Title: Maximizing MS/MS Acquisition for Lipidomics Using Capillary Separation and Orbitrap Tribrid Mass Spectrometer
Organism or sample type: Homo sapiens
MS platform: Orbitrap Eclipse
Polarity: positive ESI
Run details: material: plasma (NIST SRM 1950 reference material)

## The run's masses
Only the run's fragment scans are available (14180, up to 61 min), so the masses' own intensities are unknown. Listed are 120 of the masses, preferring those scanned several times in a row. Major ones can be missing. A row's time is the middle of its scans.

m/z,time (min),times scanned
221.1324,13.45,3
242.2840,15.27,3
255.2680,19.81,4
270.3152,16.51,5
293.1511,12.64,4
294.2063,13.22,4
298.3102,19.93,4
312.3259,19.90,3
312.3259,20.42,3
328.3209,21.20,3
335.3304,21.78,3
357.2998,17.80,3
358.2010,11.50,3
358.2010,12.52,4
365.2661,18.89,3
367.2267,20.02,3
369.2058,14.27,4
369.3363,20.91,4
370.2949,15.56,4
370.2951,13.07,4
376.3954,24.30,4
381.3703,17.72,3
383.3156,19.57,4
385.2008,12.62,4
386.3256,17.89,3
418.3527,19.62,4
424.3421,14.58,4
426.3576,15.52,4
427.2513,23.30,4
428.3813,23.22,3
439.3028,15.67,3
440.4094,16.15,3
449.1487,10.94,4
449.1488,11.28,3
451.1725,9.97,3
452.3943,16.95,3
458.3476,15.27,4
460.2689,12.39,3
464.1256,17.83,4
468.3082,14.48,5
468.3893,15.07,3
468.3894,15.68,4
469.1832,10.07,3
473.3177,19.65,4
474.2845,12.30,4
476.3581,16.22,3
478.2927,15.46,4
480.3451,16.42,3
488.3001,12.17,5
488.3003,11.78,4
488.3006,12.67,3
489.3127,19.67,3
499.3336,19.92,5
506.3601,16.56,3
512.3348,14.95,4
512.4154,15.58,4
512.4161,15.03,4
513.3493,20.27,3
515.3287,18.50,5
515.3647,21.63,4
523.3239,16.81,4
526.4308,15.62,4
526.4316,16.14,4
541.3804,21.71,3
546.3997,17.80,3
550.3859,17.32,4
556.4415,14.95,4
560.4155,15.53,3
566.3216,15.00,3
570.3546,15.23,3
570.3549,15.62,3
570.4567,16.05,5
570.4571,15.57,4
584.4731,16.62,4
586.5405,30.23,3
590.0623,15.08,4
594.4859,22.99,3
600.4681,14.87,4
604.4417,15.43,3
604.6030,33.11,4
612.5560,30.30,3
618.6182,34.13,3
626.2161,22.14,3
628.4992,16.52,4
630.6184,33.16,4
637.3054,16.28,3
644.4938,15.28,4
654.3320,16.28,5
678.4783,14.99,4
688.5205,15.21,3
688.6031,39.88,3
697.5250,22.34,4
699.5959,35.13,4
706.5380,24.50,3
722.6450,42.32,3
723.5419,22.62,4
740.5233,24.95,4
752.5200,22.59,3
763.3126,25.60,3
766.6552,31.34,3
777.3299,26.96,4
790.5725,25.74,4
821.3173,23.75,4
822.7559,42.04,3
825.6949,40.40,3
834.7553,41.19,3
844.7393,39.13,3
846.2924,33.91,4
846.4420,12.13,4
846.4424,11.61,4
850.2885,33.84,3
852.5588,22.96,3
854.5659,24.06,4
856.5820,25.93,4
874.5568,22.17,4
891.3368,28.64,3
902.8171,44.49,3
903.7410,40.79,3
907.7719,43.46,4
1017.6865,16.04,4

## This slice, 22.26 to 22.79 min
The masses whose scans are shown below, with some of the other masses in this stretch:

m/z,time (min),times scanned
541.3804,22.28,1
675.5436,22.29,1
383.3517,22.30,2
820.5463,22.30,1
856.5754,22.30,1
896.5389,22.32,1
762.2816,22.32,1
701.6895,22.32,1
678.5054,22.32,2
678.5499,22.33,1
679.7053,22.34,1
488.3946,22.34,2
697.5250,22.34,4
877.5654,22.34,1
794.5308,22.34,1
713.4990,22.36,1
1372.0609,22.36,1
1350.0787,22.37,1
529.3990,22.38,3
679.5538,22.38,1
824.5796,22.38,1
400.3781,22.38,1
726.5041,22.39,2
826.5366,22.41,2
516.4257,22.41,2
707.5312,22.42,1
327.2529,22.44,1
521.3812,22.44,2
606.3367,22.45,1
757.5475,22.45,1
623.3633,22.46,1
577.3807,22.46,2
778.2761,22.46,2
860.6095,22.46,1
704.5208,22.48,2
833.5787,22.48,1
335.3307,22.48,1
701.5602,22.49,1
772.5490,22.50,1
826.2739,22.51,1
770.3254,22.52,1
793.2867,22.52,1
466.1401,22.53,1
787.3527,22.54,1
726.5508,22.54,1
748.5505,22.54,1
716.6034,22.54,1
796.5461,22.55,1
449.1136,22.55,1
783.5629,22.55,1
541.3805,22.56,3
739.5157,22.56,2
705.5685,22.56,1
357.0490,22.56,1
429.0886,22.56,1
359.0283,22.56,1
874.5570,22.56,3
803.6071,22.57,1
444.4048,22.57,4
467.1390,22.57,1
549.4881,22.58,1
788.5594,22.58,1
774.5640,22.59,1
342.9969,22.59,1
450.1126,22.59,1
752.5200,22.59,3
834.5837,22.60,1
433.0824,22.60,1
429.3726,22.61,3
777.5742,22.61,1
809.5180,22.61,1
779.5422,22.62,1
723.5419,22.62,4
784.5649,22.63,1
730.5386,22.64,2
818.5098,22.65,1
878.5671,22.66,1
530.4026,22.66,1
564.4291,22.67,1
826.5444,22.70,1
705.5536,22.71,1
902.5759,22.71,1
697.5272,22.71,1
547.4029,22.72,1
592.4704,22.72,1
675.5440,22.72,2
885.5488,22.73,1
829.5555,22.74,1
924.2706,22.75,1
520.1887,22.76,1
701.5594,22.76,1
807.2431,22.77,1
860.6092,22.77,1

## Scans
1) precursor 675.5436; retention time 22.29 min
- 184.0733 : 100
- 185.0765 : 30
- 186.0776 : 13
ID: Level 3: SM 32:1;O2 | C37H75N2O6P | [M+H]+.

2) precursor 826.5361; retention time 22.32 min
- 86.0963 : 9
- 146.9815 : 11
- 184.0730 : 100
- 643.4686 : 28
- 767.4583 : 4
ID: The ion is C46H78NNaO8P+. This scan alone may not settle the call.

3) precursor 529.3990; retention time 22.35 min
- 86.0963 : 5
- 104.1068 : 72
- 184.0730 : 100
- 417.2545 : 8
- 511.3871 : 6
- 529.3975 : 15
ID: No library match. Candidate ion formulas, none certain: C32H53N2O4+ 0.78. Fragments with one fitting formula: 104.1068 C5H14NO+. Possible markers: 104.1068 (choline).

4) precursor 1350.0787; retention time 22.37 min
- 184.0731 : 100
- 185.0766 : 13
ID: Comes out with scan 1, and together they fit one molecule, C37H75N2O6P, as [M+H]+ there and [2M+H]+ here. Likely the lipid SM 32:1;O2 (C37H75N2O6P, [2M+H]+). This ion alone may not settle the call.

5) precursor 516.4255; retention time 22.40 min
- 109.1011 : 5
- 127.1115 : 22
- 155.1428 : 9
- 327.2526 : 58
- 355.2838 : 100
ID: C29H58NO6+; most likely C29H54O6 as [M+NH4]+. No structure assigned.

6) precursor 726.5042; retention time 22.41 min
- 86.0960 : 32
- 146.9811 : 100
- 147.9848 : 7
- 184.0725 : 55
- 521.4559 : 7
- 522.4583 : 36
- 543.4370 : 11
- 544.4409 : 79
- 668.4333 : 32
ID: Likely the lipid PC 30:1 (C38H74NO8P, [M+Na]+).

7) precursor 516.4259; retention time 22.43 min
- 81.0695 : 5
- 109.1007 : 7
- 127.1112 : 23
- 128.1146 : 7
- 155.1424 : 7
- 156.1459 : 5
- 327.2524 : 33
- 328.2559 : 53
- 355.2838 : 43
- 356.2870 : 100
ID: The ion is C29H58NO6+. Much of the strong signal is not assigned to this ion.

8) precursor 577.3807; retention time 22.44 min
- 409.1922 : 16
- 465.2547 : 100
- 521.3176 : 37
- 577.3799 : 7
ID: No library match. Candidate ion formulas, none certain: C27H53N4O9+ 0.11. Mass differences fit C4H8 to 521.3176.

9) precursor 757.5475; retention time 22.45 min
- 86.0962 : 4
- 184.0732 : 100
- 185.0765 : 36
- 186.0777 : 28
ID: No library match. Candidate ion formulas, none certain: C41H78N2O8P+ 0.12.

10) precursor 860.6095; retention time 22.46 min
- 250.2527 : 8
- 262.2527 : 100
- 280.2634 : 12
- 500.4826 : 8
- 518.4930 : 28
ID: Tentatively the lipid Hex2Cer 34:2;O2 (C46H85NO13, [M+H]+).

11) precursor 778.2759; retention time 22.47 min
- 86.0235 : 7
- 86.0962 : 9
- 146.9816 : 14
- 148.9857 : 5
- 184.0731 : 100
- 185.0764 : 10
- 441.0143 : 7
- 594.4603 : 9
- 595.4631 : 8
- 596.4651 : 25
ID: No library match. Formula: undetermined. Fragments with one fitting formula: 86.0962 C5H12N+, 86.0235 C3H4NO2+.

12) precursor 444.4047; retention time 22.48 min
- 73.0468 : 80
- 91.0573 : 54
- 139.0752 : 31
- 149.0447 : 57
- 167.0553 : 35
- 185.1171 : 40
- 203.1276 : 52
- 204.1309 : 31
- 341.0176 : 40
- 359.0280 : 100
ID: C26H54NO4+; most likely C26H50O4 as [M+NH4]+. No structure assigned. Much of the strong signal is not assigned to this ion.

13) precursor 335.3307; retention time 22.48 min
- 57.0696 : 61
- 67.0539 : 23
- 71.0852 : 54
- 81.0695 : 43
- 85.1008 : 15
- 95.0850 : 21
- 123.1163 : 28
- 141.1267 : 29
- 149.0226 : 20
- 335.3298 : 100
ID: The ion is C23H43O+.

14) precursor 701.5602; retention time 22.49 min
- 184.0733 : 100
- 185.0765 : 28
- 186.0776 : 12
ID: Level 3: SM 34:2;O2 | C39H77N2O6P | [M+H]+.

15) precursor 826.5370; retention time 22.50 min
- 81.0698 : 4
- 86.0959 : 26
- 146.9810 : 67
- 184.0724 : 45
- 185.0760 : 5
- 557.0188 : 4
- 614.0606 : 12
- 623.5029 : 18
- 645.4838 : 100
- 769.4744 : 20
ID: Likely the lipid PC 38:7 (C46H78NO8P, [M+Na]+).

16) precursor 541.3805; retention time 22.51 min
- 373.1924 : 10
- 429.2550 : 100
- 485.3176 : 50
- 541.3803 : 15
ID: Ion formula probably C34H54O3P+.

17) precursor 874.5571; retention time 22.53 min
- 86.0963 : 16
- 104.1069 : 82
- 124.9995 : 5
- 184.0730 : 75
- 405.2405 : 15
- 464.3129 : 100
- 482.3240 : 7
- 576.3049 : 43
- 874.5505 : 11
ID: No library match. Formula: undetermined. Fragments with one fitting formula: 104.1069 C5H14NO+, 86.0963 C5H12N+. Possible markers: 104.1069 (choline).

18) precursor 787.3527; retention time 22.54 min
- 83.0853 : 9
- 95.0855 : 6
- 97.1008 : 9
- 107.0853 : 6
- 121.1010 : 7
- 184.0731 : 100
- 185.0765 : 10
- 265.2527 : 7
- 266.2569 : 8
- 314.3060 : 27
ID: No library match. Formula: undetermined. Fragments with one fitting formula: 121.1010 C9H13+, 107.0853 C8H11+, 97.1008 C7H13+, 95.0855 C7H11+, 83.0853 C6H11+.

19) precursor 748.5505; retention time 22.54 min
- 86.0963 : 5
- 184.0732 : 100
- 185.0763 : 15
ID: Likely the lipid PC 32:1;O (C40H78NO9P, [M+H]+).

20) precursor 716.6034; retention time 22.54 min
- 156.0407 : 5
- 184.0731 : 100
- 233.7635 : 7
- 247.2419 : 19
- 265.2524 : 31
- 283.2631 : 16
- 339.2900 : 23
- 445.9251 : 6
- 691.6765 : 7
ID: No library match. Candidate ion formulas, none certain: C41H82NO8+ 0.81. Top candidate: [M+H]+ of C41H81NO8.

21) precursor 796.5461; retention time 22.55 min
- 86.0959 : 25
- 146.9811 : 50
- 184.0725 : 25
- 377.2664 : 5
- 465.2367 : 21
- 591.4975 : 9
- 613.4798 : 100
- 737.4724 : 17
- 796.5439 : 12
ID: Likely the lipid PC 34:2;O (C42H80NO9P, [M+Na]+). This scan alone may not settle the call.

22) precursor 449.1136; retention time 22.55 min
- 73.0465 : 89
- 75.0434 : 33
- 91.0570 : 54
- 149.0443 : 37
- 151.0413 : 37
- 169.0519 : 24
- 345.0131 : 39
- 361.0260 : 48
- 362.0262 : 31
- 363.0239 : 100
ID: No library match. Formula: undetermined. Fragments with one fitting formula: 149.0443 C5H9O5+, 75.0434 C3H7O2+.

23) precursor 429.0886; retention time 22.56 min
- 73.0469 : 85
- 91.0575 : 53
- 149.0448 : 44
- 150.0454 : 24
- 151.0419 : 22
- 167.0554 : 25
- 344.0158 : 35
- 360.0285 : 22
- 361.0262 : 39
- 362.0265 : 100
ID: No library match. Formula: undetermined.

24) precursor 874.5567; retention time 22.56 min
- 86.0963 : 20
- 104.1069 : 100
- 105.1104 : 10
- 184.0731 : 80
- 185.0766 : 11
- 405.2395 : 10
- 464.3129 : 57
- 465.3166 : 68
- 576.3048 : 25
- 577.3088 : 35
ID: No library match. Formula: undetermined. Fragments with one fitting formula: 104.1069 C5H14NO+, 86.0963 C5H12N+. Possible markers: 104.1069 (choline).

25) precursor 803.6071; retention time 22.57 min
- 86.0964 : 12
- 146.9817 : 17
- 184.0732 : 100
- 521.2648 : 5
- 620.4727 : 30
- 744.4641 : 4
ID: Tentatively the lipid SM 42:7;O2 (C47H83N2O6P, [M+H]+).

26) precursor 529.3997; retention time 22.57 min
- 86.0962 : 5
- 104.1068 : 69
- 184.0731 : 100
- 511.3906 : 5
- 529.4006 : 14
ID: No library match. Formula: undetermined. Fragments with one fitting formula: 104.1068 C5H14NO+, 86.0962 C5H12N+. Possible markers: 104.1068 (choline).

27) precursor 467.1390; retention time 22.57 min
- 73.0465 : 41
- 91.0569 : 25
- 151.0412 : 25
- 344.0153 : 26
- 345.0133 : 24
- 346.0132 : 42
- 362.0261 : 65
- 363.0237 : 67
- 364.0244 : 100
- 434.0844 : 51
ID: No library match. Formula: undetermined.

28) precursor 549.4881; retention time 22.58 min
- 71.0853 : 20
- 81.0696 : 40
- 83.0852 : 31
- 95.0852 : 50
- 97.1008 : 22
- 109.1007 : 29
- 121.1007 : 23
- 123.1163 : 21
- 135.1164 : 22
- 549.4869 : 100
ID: The ion is C35H65O4+.

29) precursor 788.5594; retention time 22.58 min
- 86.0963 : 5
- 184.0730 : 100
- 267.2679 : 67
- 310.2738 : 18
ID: ether phosphatidylcholine; PC O-38:8; C46H78NO7P; [M+H]+.

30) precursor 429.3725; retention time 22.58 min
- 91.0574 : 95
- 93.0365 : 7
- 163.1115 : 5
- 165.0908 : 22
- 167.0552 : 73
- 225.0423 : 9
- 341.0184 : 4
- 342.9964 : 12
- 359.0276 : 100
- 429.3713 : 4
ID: Likely siloxane background ion.

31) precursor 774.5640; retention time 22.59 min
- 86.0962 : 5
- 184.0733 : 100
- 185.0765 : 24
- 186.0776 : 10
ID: Appears at about the same time as scan 21, and together they fit one molecule, C42H80NO9P, as [M+Na]+ there and [M+H]+ here. That would make the ion C42H81NO9P+.

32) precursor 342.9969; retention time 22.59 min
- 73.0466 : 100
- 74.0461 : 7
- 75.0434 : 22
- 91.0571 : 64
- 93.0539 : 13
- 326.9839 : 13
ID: Likely siloxane background ion.

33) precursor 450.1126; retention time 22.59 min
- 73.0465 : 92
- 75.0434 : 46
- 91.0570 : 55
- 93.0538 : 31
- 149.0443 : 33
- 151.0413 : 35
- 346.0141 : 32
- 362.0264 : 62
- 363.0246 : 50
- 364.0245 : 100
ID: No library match. Formula: undetermined. Fragments with one fitting formula: 149.0443 C5H9O5+, 93.0538 C3H9O3+, 75.0434 C3H7O2+.

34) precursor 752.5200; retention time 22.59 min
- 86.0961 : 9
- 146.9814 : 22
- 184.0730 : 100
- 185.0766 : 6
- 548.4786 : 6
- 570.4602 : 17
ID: The ion is C40H76NNaO8P+. Likely class: Glycerophospholipids. This scan alone may not settle the call.

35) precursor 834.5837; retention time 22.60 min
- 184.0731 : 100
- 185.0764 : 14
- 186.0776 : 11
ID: Tentatively the lipid PC 36:2;O3 (C44H84NO11P, [M+H]+).

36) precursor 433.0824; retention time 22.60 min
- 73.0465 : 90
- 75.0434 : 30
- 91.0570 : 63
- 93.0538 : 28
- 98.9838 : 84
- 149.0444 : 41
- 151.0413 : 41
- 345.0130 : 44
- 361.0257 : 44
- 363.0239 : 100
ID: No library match. Formula: undetermined. Fragments with one fitting formula: 149.0444 C5H9O5+, 93.0538 C3H9O3+, 75.0434 C3H7O2+.

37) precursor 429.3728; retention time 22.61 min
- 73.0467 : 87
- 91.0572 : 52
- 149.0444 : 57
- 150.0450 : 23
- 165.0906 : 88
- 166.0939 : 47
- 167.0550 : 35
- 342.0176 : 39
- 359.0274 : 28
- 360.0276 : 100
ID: Ion formula probably C29H49O2+. This scan alone may not settle the call. Much of the strong signal is not assigned to this ion.

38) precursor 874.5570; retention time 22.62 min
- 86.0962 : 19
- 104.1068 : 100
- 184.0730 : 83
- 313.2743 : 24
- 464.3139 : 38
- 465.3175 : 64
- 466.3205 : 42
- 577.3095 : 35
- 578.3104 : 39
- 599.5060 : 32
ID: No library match. Formula: undetermined. Fragments with one fitting formula: 104.1068 C5H14NO+, 86.0962 C5H12N+. Possible markers: 104.1068 (choline).

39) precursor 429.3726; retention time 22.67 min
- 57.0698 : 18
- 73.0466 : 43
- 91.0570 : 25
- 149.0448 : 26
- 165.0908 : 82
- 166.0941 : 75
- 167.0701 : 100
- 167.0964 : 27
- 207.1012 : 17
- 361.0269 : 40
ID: Ion formula probably C29H49O2+. This scan alone may not settle the call. Much of the strong signal is not assigned to this ion.

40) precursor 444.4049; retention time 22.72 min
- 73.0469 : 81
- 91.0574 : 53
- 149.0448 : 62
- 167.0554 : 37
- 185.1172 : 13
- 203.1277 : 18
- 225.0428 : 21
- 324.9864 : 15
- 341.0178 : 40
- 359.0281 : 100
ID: C26H54NO4+; most likely C26H50O4 as [M+NH4]+. No structure assigned. Much of the strong signal is not assigned to this ion.

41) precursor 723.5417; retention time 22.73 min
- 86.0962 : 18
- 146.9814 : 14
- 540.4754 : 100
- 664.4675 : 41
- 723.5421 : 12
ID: Tentatively the lipid SM 34:2;O2 (C39H77N2O6P, [M+Na]+).

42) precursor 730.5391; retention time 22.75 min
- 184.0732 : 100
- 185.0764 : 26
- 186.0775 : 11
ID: [M+H]+ of PC 32:2, C40H76NO8P (rule-based lipid annotation).

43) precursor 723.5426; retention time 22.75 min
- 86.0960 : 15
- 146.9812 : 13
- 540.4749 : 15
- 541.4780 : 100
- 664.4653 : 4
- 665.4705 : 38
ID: The ion is C39H77N2NaO6P+.

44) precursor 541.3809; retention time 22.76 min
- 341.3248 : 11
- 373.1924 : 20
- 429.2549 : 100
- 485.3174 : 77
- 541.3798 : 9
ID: Ion formula probably C34H54O3P+.

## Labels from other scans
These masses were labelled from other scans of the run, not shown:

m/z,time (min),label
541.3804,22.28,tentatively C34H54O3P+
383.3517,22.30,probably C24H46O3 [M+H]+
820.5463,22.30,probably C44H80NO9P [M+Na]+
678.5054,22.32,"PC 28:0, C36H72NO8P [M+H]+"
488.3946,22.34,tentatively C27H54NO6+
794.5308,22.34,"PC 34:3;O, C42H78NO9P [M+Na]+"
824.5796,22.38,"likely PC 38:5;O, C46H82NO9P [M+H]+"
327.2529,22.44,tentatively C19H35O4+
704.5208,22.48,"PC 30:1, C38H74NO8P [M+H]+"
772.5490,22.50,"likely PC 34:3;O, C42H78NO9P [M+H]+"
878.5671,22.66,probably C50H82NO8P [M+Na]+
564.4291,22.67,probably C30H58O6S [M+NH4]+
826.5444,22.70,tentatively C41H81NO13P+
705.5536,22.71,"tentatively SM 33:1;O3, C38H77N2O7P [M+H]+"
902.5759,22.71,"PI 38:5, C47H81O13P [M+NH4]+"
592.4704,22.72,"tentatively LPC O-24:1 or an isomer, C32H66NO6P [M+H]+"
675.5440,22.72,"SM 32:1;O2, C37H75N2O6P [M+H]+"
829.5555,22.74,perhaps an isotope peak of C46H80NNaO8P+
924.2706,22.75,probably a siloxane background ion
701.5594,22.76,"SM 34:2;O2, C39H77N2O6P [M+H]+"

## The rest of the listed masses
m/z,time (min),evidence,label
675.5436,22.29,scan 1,"SM 32:1;O2, C37H75N2O6P [M+H]+"
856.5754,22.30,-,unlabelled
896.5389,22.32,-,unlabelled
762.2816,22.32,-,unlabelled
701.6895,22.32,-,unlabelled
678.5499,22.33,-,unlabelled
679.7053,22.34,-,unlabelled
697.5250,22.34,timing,probably [M+Na]+ of the molecule that gives 675.5436 (SM 32:1;O2)
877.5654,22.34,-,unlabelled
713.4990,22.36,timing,probably [M+K]+ of the molecule that gives 675.5436 (SM 32:1;O2)
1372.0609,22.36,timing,probably [2M+Na]+ of the molecule that gives 675.5436 (SM 32:1;O2)
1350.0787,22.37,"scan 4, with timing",probably [2M+H]+ of the molecule that gives 675.5436 (SM 32:1;O2)
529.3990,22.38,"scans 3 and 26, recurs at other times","unlabelled (perhaps background, or a peak's tail)"
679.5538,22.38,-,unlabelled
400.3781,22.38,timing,probably [M+NH4]+ of the molecule that gives 383.3517 (C24H46O3)
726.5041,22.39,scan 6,"likely PC 30:1, C38H74NO8P [M+Na]+"
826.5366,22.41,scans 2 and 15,"likely PC 38:7, C46H78NO8P [M+Na]+"
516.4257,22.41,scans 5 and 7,probably C29H54O6 [M+NH4]+
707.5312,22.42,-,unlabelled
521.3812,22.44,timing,probably [M+Na]+ of the molecule that gives 516.4257 (C29H54O6)
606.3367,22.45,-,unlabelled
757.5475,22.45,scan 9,unlabelled
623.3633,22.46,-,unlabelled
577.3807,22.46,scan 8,unlabelled
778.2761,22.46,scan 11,unlabelled
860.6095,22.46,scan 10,"tentatively Hex2Cer 34:2;O2, C46H85NO13 [M+H]+"
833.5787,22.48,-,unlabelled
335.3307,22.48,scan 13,C23H43O+
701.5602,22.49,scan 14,"SM 34:2;O2, C39H77N2O6P [M+H]+"
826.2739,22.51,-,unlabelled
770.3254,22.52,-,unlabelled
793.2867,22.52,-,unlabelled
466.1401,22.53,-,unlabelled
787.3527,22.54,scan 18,unlabelled
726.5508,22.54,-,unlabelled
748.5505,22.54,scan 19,"likely PC 32:1;O, C40H78NO9P [M+H]+"
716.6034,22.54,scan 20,unlabelled
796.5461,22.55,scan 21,"likely PC 34:2;O, C42H80NO9P [M+Na]+"
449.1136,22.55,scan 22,unlabelled
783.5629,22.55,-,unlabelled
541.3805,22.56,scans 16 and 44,tentatively C34H54O3P+
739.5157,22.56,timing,probably [M+K]+ of the molecule that gives 701.5602 (SM 34:2;O2)
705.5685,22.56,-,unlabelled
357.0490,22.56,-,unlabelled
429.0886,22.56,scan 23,unlabelled
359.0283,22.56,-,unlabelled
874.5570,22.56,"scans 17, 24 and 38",unlabelled
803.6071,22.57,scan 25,"tentatively SM 42:7;O2, C47H83N2O6P [M+H]+"
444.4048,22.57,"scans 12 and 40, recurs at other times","probably C26H50O4 [M+NH4]+ (the spectrum may be mixed) (perhaps background, or a peak's tail)"
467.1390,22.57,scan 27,unlabelled
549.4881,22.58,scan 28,C35H65O4+
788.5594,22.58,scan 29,"PC O-38:8, C46H78NO7P [M+H]+"
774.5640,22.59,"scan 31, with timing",probably [M+H]+ of the molecule that gives 796.5461 (likely PC 34:2;O)
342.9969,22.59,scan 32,probably a siloxane background ion
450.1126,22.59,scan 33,unlabelled
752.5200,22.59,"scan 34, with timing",probably [M+Na]+ of the molecule that gives 730.5386 (PC 32:2)
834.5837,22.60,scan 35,"tentatively PC 36:2;O3, C44H84NO11P [M+H]+"
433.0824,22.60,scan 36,unlabelled
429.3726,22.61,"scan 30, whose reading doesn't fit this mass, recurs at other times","unlabelled (perhaps background, or a peak's tail)"
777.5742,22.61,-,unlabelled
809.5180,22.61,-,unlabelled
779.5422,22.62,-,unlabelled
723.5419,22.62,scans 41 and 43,"tentatively SM 34:2;O2, C39H77N2O6P [M+Na]+"
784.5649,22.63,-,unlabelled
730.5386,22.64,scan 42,"PC 32:2, C40H76NO8P [M+H]+"
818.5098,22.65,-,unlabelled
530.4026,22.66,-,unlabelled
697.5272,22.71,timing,probably [M+Na]+ of the molecule that gives 675.5440 (SM 32:1;O2)
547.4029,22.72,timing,probably [M+H]+ of the molecule that gives 564.4291 (C30H58O6S)
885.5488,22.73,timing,probably [M+H]+ of the molecule that gives 902.5759 (PI 38:5)
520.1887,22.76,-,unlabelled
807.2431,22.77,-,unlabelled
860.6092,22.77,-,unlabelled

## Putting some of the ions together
- At 22.29 min, 5 masses probably come from one molecule, SM 32:1;O2 (C37H75N2O6P): 675.5436 [M+H]+, 697.5250 [M+Na]+, 713.4990 [M+K]+, 1350.0787 [2M+H]+ and 1372.0609 [2M+Na]+.
- At 22.30 min, 2 masses probably come from one molecule, C24H46O3: 383.3517 [M+H]+ and 400.3781 [M+NH4]+.
- At 22.41 min, 2 masses probably come from one molecule, C29H54O6: 516.4257 [M+NH4]+ and 521.3812 [M+Na]+.
- At 22.49 min, 2 masses probably come from one molecule, SM 34:2;O2 (C39H77N2O6P): 701.5602 [M+H]+ and 739.5157 [M+K]+.
- At 22.55 min, 2 masses probably come from one molecule, likely PC 34:2;O (C42H80NO9P): 796.5461 [M+Na]+ and 774.5640 [M+H]+.
- At 22.64 min, 2 masses probably come from one molecule, PC 32:2 (C40H76NO8P): 730.5386 [M+H]+ and 752.5200 [M+Na]+.
- At 22.67 min, 2 masses probably come from one molecule, C30H58O6S: 564.4291 [M+NH4]+ and 547.4029 [M+H]+.
- At 22.71 min, 2 masses probably come from one molecule, PI 38:5 (C47H81O13P): 902.5759 [M+NH4]+ and 885.5488 [M+H]+.
- At 22.72 min, 2 masses probably come from one molecule, SM 32:1;O2 (C37H75N2O6P): 675.5440 [M+H]+ and 697.5272 [M+Na]+.